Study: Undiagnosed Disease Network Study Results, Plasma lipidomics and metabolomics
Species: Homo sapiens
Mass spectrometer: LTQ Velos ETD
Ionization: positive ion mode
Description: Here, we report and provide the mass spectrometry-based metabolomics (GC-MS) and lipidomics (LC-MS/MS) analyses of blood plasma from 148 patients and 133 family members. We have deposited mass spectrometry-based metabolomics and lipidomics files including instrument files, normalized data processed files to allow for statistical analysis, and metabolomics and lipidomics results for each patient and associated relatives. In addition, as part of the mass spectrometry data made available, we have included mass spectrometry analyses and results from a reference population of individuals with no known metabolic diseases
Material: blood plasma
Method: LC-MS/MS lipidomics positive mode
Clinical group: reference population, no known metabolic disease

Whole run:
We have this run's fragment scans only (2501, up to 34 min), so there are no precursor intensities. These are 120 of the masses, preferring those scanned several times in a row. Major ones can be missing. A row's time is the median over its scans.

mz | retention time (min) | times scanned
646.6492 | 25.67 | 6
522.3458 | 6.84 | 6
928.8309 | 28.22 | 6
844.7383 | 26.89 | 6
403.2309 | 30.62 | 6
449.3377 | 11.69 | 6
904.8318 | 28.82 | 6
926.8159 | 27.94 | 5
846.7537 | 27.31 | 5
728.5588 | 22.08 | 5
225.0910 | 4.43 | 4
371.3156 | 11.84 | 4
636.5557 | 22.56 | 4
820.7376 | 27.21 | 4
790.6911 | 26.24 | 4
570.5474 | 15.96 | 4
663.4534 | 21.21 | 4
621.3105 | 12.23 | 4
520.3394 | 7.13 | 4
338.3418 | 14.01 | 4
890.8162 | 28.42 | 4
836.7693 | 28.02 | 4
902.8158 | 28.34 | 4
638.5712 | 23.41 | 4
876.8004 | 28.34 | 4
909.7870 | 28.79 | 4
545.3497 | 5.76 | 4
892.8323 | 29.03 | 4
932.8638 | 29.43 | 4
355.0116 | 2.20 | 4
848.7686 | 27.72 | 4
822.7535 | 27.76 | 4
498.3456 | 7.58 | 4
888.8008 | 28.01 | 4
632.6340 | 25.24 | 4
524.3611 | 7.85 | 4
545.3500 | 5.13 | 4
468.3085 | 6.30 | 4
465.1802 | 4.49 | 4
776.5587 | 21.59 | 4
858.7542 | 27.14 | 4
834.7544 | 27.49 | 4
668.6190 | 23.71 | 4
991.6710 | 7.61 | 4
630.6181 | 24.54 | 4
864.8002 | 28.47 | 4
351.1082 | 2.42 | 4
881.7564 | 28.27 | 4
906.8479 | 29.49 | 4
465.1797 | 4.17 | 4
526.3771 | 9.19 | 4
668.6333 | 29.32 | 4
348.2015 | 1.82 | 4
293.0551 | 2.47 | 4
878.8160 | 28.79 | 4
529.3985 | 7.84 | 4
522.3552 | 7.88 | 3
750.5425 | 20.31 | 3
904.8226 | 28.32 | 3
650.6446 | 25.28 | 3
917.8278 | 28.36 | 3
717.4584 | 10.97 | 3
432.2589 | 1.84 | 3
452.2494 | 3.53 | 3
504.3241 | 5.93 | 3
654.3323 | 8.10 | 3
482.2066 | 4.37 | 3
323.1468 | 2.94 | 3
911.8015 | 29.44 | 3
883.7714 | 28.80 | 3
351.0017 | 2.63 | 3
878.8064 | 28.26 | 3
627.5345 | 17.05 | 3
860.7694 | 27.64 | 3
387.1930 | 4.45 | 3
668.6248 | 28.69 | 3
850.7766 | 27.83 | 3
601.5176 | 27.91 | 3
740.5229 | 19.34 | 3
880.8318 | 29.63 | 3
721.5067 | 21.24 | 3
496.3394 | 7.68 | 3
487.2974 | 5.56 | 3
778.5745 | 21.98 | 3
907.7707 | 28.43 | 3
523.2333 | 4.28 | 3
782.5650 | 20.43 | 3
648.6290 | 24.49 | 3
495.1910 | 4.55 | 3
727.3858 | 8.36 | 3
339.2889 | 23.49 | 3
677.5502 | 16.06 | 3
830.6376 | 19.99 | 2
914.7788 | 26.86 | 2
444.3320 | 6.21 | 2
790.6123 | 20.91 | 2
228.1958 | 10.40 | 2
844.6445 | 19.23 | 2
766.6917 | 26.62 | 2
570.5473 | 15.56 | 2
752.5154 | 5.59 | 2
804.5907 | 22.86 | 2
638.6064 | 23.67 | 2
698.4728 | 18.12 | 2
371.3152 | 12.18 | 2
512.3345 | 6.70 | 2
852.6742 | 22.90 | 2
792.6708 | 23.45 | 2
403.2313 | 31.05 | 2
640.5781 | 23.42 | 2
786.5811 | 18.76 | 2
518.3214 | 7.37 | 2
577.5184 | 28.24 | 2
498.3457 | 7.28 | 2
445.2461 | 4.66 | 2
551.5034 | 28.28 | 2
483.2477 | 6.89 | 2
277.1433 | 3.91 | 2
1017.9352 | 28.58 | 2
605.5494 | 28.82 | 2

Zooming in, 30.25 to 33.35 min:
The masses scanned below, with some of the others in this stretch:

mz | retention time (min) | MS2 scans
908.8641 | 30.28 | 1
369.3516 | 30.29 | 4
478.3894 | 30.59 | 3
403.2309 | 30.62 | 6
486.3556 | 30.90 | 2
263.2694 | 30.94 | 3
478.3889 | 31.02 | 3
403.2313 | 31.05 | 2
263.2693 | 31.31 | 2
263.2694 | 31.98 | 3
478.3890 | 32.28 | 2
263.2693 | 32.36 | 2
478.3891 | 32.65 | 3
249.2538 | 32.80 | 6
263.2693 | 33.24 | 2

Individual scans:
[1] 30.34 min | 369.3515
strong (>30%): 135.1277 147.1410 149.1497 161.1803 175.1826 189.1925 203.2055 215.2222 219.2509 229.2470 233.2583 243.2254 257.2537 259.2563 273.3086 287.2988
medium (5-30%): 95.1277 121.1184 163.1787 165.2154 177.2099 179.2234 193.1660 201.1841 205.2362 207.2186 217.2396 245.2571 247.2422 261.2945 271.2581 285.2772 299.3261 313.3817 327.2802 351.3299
Composition C27H45+; not identified further. A better scan would help confirm this. Some main peaks are unassigned, so the spectrum may be mixed.

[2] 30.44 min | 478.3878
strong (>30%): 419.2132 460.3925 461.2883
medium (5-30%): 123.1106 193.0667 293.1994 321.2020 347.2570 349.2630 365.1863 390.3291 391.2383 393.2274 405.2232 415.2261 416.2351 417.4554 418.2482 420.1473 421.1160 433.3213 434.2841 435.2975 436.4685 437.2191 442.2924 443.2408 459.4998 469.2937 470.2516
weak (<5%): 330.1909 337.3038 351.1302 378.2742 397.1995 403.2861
Tentative composition C29H52NO4+. A better scan would help confirm this.

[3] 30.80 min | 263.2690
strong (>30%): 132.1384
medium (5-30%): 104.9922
Tentative composition C14H35N2O2+.

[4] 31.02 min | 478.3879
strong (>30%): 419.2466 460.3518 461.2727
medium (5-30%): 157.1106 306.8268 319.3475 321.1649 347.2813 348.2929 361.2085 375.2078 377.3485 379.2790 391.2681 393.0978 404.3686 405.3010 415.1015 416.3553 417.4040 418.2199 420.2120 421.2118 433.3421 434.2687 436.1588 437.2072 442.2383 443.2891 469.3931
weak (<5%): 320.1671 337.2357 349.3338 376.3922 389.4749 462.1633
Tentative composition C29H52NO4+. A better scan would help confirm this.

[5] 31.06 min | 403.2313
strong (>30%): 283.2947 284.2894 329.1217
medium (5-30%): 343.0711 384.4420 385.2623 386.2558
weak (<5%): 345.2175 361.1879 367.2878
Tentative composition C20H35O8+. A better scan would help confirm this. Some main peaks are unassigned, so the spectrum may be mixed.

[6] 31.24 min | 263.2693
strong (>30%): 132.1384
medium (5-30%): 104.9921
Tentative composition C14H35N2O2+.

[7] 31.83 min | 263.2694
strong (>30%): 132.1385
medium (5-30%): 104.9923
Tentative composition C14H35N2O2+.

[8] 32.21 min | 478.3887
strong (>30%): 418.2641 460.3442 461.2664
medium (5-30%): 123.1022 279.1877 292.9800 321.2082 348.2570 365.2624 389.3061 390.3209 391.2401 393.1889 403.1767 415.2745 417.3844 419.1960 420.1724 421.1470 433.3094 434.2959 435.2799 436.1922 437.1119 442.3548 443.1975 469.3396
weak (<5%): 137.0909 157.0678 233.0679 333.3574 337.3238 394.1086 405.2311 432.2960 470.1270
Tentative composition C29H52NO4+.

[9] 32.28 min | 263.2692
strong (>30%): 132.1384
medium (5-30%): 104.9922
Tentative composition C14H35N2O2+.

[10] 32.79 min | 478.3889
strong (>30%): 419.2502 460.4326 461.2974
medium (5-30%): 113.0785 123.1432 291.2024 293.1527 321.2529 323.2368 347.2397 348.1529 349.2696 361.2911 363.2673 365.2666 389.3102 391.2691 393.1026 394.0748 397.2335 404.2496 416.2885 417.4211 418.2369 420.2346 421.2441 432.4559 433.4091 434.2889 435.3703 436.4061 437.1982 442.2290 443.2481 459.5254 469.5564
Tentative composition C29H52NO4+. A better scan would help confirm this.

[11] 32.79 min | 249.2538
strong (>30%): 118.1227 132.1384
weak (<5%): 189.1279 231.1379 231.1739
Small ions: 132.1384 C7H18NO+, 118.1227 C6H16NO+.

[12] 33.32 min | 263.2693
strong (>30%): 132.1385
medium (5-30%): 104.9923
Tentative composition C14H35N2O2+.

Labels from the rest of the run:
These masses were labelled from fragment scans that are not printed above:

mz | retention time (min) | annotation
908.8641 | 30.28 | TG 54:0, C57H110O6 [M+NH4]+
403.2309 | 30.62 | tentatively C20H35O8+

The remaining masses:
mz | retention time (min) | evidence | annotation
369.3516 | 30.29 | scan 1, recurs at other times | probably C27H45+ (the spectrum may be mixed) (perhaps background, or a peak's tail)
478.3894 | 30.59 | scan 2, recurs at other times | tentatively C29H52NO4+ (perhaps background, or a peak's tail)
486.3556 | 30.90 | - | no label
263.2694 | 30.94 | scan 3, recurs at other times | tentatively C14H35N2O2+ (perhaps background, or a peak's tail)
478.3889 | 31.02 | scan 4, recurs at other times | tentatively C29H52NO4+ (perhaps background, or a peak's tail)
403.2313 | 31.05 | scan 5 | tentatively C20H35O8+ (the spectrum may be mixed)
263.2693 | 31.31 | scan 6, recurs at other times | tentatively C14H35N2O2+ (perhaps background, or a peak's tail)
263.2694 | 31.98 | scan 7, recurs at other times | tentatively C14H35N2O2+ (perhaps background, or a peak's tail)
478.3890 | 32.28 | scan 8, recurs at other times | tentatively C29H52NO4+ (perhaps background, or a peak's tail)
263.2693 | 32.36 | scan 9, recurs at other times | tentatively C14H35N2O2+ (perhaps background, or a peak's tail)
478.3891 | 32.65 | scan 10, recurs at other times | tentatively C29H52NO4+ (perhaps background, or a peak's tail)
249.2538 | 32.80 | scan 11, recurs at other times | no label (perhaps background, or a peak's tail)
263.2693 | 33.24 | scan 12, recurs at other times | tentatively C14H35N2O2+ (perhaps background, or a peak's tail)